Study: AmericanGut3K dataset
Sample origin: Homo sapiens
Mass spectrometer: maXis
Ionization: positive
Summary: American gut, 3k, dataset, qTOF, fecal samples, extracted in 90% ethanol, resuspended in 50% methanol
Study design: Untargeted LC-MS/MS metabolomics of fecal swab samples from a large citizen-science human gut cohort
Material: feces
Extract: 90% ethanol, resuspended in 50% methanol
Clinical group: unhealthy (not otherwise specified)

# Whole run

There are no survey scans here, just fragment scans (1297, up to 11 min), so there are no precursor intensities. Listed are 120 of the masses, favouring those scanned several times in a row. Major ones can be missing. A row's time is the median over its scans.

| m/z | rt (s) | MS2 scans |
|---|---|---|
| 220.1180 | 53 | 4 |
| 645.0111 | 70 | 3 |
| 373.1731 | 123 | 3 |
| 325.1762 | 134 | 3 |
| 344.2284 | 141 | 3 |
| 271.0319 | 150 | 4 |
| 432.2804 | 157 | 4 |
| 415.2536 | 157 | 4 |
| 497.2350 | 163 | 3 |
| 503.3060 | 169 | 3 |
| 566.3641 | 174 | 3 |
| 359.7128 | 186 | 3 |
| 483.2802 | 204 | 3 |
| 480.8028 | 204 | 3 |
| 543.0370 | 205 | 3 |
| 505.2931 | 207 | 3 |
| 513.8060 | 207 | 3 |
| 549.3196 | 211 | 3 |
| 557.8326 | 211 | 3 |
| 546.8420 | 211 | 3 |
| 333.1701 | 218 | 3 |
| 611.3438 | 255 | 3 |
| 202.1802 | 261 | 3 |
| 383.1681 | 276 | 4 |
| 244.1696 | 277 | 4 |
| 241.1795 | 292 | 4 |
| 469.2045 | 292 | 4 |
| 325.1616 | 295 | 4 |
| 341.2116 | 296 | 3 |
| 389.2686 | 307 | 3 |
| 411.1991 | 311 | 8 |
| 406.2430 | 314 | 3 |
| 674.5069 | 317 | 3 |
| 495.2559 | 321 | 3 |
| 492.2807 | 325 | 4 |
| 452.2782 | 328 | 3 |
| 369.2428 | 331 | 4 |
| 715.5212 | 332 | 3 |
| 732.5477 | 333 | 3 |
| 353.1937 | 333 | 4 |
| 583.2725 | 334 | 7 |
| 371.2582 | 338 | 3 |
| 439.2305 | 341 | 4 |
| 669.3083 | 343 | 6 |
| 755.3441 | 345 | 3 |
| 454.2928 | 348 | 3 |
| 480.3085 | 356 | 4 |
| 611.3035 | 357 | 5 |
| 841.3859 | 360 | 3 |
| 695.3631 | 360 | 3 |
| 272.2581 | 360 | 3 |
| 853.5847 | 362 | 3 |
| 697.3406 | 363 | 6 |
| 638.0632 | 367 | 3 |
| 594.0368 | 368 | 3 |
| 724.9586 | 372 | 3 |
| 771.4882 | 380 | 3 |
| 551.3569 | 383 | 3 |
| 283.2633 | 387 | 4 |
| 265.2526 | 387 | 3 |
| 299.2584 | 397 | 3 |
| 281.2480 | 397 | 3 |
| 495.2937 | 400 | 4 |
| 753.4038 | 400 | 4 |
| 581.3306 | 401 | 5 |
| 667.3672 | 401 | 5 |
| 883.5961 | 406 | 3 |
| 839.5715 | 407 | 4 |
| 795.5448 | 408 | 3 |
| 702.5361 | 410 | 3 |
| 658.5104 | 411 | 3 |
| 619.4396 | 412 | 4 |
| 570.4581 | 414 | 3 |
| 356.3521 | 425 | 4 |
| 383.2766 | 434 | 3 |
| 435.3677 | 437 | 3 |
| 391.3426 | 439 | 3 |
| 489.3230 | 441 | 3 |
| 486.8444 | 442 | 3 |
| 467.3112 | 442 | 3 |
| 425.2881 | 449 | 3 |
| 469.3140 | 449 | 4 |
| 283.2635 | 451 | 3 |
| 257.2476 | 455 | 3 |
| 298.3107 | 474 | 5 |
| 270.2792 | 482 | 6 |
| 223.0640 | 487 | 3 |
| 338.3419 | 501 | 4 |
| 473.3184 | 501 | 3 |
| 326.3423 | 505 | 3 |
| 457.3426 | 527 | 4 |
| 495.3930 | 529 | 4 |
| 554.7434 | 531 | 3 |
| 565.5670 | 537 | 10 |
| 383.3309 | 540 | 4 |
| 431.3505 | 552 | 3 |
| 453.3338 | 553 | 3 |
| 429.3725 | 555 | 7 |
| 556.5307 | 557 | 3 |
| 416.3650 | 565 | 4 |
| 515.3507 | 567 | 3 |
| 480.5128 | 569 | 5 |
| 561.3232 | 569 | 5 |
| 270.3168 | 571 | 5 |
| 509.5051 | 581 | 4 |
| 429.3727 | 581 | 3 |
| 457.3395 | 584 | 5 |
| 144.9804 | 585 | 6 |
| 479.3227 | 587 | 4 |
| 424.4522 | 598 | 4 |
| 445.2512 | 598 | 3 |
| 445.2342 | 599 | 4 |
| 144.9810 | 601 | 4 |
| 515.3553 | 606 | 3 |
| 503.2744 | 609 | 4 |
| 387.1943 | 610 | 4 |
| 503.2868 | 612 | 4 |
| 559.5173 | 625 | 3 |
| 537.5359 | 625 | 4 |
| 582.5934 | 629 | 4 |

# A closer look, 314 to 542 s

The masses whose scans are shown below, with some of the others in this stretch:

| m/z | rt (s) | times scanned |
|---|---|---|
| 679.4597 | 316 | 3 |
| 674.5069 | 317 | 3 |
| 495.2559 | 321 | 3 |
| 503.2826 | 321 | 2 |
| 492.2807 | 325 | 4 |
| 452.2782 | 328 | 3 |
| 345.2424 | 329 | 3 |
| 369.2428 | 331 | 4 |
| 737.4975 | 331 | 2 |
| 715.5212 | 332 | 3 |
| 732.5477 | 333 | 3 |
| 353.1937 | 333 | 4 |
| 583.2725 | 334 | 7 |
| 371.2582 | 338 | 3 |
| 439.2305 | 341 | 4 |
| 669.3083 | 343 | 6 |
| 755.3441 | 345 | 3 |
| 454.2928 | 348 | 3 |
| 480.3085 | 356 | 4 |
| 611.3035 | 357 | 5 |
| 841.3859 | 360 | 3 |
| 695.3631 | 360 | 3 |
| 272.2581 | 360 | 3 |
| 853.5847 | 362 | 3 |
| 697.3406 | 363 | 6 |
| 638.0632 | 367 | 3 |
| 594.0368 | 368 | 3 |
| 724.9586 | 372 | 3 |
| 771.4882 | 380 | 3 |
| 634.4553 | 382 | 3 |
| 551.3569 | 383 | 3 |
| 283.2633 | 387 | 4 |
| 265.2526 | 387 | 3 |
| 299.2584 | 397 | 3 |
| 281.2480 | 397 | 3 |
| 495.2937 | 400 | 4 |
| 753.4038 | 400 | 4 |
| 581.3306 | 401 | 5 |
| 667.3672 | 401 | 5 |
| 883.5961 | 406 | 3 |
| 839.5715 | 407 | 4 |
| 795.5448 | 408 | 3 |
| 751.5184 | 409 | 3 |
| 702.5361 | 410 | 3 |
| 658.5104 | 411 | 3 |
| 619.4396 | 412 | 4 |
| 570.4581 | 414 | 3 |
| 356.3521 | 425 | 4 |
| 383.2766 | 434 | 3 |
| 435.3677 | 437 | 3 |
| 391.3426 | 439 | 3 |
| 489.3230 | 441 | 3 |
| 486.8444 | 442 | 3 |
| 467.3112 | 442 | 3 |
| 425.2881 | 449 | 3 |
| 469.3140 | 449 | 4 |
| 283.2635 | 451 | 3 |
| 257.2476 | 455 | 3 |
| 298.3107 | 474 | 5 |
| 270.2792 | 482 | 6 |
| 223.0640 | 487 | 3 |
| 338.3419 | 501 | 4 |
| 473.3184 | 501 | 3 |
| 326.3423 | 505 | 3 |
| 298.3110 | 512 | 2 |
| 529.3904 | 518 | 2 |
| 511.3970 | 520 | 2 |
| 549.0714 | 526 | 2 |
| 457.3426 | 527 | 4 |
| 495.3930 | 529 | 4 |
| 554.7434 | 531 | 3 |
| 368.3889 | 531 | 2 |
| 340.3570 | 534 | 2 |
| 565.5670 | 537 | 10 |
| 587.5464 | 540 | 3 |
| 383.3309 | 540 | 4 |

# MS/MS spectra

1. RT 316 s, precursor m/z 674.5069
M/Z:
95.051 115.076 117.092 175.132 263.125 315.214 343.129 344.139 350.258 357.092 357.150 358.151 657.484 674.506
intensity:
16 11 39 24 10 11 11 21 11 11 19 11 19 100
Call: Tentative composition C33H72NO12+. A better scan would help confirm this.

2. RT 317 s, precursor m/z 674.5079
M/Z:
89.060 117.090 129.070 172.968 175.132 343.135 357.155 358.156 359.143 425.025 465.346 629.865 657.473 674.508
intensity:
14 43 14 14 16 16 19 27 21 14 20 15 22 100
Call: The ion is C33H72NO12+. A better scan would help confirm this.

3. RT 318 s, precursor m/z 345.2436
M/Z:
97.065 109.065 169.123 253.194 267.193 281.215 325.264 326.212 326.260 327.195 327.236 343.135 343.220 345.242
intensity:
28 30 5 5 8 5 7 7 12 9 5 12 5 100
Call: C22H33O3+; most likely C22H32O3 as [M+H]+. No structure assigned.

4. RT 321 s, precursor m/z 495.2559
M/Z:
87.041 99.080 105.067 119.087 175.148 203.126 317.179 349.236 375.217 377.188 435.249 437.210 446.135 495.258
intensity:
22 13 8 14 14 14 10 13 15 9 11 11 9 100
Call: Tentative composition C24H40NaO9+. A better scan would help confirm this.

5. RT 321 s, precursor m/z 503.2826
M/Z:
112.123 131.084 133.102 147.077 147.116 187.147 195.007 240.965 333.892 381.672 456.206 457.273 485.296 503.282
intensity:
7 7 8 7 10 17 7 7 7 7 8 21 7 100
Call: By mass alone: 147.116 C11H15+, 133.102 C10H13+. No confident formula. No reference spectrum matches.

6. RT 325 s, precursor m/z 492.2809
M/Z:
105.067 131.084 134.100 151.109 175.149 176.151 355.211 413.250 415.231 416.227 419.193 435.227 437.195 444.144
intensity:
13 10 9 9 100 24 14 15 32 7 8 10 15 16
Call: C23H42NO10+; most likely C23H38O10 as [M+NH4]+. No structure assigned. A better scan would help confirm this.
Peaks:
- 131.084 C10H11+
- 175.149 C13H19+
- 355.211 C19H31O6+ (loss of C4H11NO4)
- 415.231 C21H35O8+ (loss of C2H7NO2)
- 416.227 C20H34NO8+ (loss of C3H8O2)
- 419.193 C19H31O10+ (loss of C4H11N)

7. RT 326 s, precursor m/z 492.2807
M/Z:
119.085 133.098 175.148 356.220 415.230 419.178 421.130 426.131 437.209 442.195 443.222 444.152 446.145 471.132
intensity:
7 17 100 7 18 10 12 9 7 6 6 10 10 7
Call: C23H42NO10+; most likely C23H38O10 as [M+NH4]+. No structure assigned. A better scan would help confirm this.
Peaks:
- 119.085 C9H11+
- 175.148 C13H19+
- 356.220 C22H30NO3+
- 415.230 C21H35O8+ (loss of C2H7NO2)

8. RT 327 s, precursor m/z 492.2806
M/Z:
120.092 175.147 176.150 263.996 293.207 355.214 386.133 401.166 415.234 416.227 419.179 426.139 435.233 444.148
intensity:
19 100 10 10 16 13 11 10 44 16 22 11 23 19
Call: C23H42NO10+; most likely C23H38O10 as [M+NH4]+. No structure assigned. A better scan would help confirm this.
Peaks:
- 120.092 C9H12+•
- 175.147 C13H19+
- 355.214 C22H29NO3+•
- 415.234 C21H35O8+ (loss of C2H7NO2)
- 416.227 C20H34NO8+ (loss of C3H8O2)

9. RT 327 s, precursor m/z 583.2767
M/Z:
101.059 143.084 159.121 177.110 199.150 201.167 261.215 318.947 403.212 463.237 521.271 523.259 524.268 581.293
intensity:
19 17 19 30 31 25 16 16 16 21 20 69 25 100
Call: Tentative composition C27H44NaO12+. A better scan would help confirm this.

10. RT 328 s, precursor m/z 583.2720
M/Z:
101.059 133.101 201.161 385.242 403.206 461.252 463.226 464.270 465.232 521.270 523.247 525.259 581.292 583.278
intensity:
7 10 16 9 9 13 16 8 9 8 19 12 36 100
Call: Neutral losses: C6H12O6 to 403.206. By mass alone: 133.101 C10H13+. No confident formula. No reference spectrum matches.

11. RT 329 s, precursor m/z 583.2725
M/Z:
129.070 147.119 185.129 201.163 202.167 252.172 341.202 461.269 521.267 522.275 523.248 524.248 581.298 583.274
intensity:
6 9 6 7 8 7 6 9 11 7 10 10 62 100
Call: Tentative composition C27H44NaO12+. A better scan would help confirm this.

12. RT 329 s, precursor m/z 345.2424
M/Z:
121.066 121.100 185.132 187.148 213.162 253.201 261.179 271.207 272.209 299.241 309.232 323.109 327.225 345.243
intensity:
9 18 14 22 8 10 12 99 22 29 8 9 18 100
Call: C22H33O3+; most likely C22H32O3 as [M+H]+. No structure assigned.
Structure candidates for C22H32O3 [M+H]+, most likely first:
- 17beta-hydroxy-5alpha-androst-1-en-3-one propionate, CCC(=O)OC1CCC2C3CCC4CC(=O)C=CC4(C)C3CCC12C 0.33
- CC(C(=O)O)C1CCC2C3CC(=O)C45CC4CCC5(C)C3CCC12C 0.05
- CCC(=O)OC1CCC2C3CCC4=CCCC(=O)C4(C)C3CCC12C 0.04
- other 0.58
Peaks:
- 121.100 C9H13+
- 185.132 C14H17+ (loss of C8H16O3)
- 187.148 C14H19+ (loss of C8H14O3)
- 213.162 C16H21+ (loss of C6H12O3)
- 271.207 C19H27O+ (loss of C3H6O2)
- 345.243 C22H33O3+ precursor

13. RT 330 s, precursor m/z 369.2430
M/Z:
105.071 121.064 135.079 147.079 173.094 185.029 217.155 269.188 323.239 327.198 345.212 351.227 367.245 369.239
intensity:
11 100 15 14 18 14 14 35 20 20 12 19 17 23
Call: Tentative composition C24H33O3+. A better scan would help confirm this.

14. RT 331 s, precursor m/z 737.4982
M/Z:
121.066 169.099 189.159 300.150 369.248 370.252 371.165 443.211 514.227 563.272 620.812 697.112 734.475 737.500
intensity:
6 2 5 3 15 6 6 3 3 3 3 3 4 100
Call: Tentative composition C36H74NaO13+. This ion alone may not settle the call.

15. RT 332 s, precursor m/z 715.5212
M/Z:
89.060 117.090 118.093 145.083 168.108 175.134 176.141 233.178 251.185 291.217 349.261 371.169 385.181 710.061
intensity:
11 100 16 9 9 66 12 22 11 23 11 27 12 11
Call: Tentatively PPG (12), CC(O)COC(C)COC(C)COC(C)COC(C)COC(C)COC(C)COC(C)COC(C)COC(C)COC(C)COC(C)CO (C36H74O13, [M+H]+). Likely class: Organooxygen compounds.
Structure candidates for C36H74O13 [M+H]+, most likely first:
- PPG (12), CC(O)COC(C)COC(C)COC(C)COC(C)COC(C)COC(C)COC(C)COC(C)COC(C)COC(C)COC(C)CO 0.52
- other 0.48
Peaks:
- 89.060 C4H9O2+
- 117.090 C6H13O2+
- 251.185 C12H27O5+
- 291.217 C15H31O5+
- 371.169 C18H27O8+

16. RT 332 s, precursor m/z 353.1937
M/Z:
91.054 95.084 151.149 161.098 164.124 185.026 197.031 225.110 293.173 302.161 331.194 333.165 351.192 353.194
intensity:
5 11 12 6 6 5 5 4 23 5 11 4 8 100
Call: Tentative composition C17H30NaO6+.

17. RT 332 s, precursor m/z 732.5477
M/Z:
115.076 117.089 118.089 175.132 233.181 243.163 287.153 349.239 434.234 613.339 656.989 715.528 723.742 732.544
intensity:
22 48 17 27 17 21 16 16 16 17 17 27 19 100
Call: Elutes with scan 15, and the two masses fit one molecule, C36H74O13, as [M+H]+ there and [M+NH4]+ here. The ion is then C36H78NO13+.

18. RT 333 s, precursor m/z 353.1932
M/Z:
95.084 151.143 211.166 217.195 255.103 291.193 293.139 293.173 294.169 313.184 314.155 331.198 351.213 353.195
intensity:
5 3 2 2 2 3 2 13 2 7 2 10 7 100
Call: Tentative composition C17H30NaO6+.

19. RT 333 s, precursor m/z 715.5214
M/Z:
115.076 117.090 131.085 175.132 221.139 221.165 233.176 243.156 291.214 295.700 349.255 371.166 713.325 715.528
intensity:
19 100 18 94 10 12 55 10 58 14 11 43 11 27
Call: Likely PPG (12), CC(O)COC(C)COC(C)COC(C)COC(C)COC(C)COC(C)COC(C)COC(C)COC(C)COC(C)COC(C)CO (C36H74O13, [M+H]+). Likely class: Organooxygen compounds.
Structure candidates for C36H74O13 [M+H]+, most likely first:
- PPG (12), CC(O)COC(C)COC(C)COC(C)COC(C)COC(C)COC(C)COC(C)COC(C)COC(C)COC(C)COC(C)CO 0.83
- other 0.17
Peaks:
- 115.076 C6H11O2+
- 117.090 C6H13O2+
- 131.085 C10H11+
- 175.132 C9H19O3+
- 221.139 C10H21O5+
- 233.176 C12H25O4+
- 291.214 C15H31O5+

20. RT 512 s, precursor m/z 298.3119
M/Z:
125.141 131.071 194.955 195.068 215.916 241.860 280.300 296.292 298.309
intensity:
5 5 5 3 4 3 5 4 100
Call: Tentative composition C19H40NO+. A better scan would help confirm this.

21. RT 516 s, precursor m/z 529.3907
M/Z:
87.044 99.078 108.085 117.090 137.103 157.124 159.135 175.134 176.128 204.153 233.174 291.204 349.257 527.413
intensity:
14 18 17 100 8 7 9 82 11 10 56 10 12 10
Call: Tentative composition C33H53O5+. A better scan would help confirm this.
Peaks:
- 87.044 C4H7O2+
- 117.090 C6H13O2+
- 175.134 C9H19O3+
- 233.174 C12H25O4+

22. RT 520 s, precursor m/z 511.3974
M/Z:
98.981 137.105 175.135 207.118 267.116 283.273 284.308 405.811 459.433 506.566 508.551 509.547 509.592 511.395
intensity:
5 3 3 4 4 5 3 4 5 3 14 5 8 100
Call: Tentative composition C28H56NaO6+. A better scan would help confirm this.

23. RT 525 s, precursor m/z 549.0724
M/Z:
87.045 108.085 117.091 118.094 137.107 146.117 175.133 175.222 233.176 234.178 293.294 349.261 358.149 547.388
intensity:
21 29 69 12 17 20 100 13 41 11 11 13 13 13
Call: By mass alone: 137.107 C8H13N2+. No confident formula. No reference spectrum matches.

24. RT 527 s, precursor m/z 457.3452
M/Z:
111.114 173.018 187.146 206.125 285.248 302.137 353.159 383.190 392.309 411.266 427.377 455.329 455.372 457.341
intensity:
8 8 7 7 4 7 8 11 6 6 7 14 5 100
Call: Tentative composition C28H45N2O3+. A better scan would help confirm this.

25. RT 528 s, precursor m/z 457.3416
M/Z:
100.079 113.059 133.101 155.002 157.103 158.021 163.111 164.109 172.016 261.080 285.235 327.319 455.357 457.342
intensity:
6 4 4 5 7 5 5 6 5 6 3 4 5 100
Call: Tentative composition C28H45N2O3+. A better scan would help confirm this.

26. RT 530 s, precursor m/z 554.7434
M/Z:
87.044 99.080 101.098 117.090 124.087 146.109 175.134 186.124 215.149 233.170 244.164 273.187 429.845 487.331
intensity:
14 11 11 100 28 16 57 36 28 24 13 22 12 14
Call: By mass alone: 87.044 C4H7O2+. No confident formula. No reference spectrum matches.

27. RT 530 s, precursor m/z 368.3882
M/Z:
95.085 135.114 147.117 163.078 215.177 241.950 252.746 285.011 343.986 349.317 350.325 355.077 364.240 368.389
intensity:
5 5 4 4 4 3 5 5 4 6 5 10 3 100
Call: The ion is C24H50NO+. A better scan would help confirm this.

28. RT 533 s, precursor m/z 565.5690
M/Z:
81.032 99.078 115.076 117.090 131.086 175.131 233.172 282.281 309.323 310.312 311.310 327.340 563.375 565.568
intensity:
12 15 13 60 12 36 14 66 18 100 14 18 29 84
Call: Tentative composition C36H73N2O2+. A better scan would help confirm this.

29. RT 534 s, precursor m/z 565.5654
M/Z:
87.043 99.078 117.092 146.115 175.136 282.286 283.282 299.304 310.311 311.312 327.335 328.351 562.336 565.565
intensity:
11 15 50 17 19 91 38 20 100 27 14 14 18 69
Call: Tentative composition C36H73N2O2+.

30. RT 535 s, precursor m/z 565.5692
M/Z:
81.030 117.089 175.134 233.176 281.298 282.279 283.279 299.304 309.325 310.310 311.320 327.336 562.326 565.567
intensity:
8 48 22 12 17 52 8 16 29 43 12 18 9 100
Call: Tentative composition C36H73N2O2+. A better scan would help confirm this.

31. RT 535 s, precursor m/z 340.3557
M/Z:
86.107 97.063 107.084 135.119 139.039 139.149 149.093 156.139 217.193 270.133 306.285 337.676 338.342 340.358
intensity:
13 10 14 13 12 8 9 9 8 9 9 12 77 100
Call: Tentative composition C22H46NO+. A better scan would help confirm this.

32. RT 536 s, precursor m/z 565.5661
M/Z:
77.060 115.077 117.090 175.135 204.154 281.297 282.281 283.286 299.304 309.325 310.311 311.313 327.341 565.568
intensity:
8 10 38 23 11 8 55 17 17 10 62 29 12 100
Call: Tentative composition C36H73N2O2+.

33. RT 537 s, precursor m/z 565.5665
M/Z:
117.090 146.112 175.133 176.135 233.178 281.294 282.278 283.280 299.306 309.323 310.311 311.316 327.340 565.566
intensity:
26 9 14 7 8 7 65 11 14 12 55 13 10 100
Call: [M+H]+ of C36H72N2O2; probably N-[2-(hexadecanoylamino)ethyl]octadecanamide, CCCCCCCCCCCCCCCCCC(=O)NCCNC(=O)CCCCCCCCCCCCCCC or a near isomer. Likely class: Fatty Acyls.
Peaks:
- 117.090 C6H13O2+
- 281.294 C18H37N2+
- 282.278 C18H36NO+
- 299.306 C18H39N2O+
- 310.311 C20H40NO+
- 565.566 C36H73N2O2+ precursor

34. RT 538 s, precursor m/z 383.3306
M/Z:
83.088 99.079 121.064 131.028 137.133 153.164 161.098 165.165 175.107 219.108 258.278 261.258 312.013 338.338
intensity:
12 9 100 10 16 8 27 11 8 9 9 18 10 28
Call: C27H43O+; most likely C27H42O as [M+H]+. No structure assigned.
Structure candidates for C27H42O [M+H]+, most likely first:
- CC(C)CCCC(C)C1CCC2C3CCC4=CC(=O)C=CC4(C)C3CCC12C 0.07
- CC(C)CCCC(C)C1CCC2C3CCC4=CC=CC(=O)C4(C)C3CCC12C 0.04
- CCCCCCC1CCC(C2CC=C(CCc3ccc(OC)cc3)CC2)CC1 0.03
- other 0.86
Peaks:
- 121.064 C8H9O+
- 137.133 C10H17+
- 153.164 C11H21+
- 261.258 C19H33+ (loss of C8H10O)

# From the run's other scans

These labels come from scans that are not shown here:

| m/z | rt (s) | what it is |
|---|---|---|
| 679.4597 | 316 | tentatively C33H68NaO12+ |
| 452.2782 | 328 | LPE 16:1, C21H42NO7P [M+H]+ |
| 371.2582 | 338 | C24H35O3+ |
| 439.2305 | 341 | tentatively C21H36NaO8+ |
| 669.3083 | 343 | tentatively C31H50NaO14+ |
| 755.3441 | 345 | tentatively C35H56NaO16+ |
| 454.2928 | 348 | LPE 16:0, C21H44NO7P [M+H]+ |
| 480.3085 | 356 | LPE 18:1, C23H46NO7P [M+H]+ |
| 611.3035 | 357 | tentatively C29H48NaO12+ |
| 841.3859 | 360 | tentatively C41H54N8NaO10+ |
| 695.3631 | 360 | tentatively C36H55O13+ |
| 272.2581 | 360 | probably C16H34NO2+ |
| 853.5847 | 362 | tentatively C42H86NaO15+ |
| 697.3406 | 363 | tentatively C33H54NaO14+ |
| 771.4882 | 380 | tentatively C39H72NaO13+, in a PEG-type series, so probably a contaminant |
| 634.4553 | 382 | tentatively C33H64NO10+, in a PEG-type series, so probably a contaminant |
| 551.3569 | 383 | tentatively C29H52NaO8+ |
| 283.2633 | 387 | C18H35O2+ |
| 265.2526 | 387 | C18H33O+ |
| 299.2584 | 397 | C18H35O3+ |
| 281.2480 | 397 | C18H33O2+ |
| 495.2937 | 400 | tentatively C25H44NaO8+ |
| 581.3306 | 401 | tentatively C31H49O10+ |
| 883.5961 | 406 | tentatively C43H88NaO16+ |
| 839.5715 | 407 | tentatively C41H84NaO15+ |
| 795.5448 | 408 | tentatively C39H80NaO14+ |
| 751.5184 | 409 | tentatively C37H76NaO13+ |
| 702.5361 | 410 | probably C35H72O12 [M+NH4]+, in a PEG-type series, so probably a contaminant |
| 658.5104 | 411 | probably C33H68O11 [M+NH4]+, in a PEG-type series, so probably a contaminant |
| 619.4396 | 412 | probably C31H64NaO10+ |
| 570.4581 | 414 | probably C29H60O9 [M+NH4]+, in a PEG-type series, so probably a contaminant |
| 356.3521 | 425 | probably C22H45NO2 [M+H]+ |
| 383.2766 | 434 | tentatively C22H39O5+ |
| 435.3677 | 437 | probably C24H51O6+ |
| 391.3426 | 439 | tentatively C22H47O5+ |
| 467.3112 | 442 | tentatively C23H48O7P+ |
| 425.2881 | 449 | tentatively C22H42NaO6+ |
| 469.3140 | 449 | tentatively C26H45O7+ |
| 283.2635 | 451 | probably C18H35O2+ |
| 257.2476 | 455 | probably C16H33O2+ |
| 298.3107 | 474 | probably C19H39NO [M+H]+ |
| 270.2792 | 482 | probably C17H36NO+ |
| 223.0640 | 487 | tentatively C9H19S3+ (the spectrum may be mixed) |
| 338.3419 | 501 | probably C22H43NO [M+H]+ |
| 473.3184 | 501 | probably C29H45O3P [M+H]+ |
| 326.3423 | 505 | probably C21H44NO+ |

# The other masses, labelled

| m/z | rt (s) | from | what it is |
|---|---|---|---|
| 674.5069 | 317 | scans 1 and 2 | tentatively C33H72NO12+ |
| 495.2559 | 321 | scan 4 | tentatively C24H40NaO9+ |
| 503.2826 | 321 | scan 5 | no label |
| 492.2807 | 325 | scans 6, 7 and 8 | probably C23H38O10 [M+NH4]+ |
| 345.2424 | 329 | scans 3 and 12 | probably C22H32O3 [M+H]+ |
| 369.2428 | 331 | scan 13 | tentatively C24H33O3+ |
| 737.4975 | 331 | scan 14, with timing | probably [M+Na]+ of the molecule that gives 715.5212 (likely PPG (12)), usually a lab contaminant |
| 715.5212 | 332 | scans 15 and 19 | likely PPG (12), C36H74O13 [M+H]+, usually a lab contaminant |
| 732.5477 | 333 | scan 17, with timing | probably [M+NH4]+ of the molecule that gives 715.5212 (likely PPG (12)), usually a lab contaminant |
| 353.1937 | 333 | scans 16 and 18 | tentatively C17H30NaO6+ |
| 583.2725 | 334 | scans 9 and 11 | tentatively C27H44NaO12+ |
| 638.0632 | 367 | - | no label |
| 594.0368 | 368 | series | likely an ethoxylated polymer, in a series 44.026 Da apart in neutral mass |
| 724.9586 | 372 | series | likely an ethoxylated polymer, in a series 44.026 Da apart in neutral mass |
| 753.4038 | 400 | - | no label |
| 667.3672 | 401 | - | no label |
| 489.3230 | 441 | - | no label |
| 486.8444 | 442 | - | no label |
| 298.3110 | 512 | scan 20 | tentatively C19H40NO+ |
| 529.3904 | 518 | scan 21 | tentatively C33H53O5+ |
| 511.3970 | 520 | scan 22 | tentatively C28H56NaO6+ |
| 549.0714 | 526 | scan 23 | no label |
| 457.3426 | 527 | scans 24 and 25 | tentatively C28H45N2O3+ |
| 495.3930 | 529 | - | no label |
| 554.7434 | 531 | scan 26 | no label |
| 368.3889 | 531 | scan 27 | probably C24H50NO+ |
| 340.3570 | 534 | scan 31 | tentatively C22H46NO+ |
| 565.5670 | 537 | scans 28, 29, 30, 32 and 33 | likely N-[2-(hexadecanoylamino)ethyl]octadecanamide or an isomer, C36H72N2O2 [M+H]+, usually a lab contaminant |
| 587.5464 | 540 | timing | probably [M+Na]+ of the molecule that gives 565.5670 (likely N-[2-(hexadecanoylamino)ethyl]octadecanamide or an isomer), usually a lab contaminant |
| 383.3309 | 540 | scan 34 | probably C27H42O [M+H]+ |

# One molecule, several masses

- At 332 s, 3 masses probably come from one molecule, likely PPG (12) (C36H74O13), usually a lab contaminant: 715.5212 [M+H]+, 737.4975 [M+Na]+ and 732.5477 [M+NH4]+.
- At 537 s, 2 masses probably come from one molecule, likely N-[2-(hexadecanoylamino)ethyl]octadecanamide or an isomer (C36H72N2O2), usually a lab contaminant: 565.5670 [M+H]+ and 587.5464 [M+Na]+.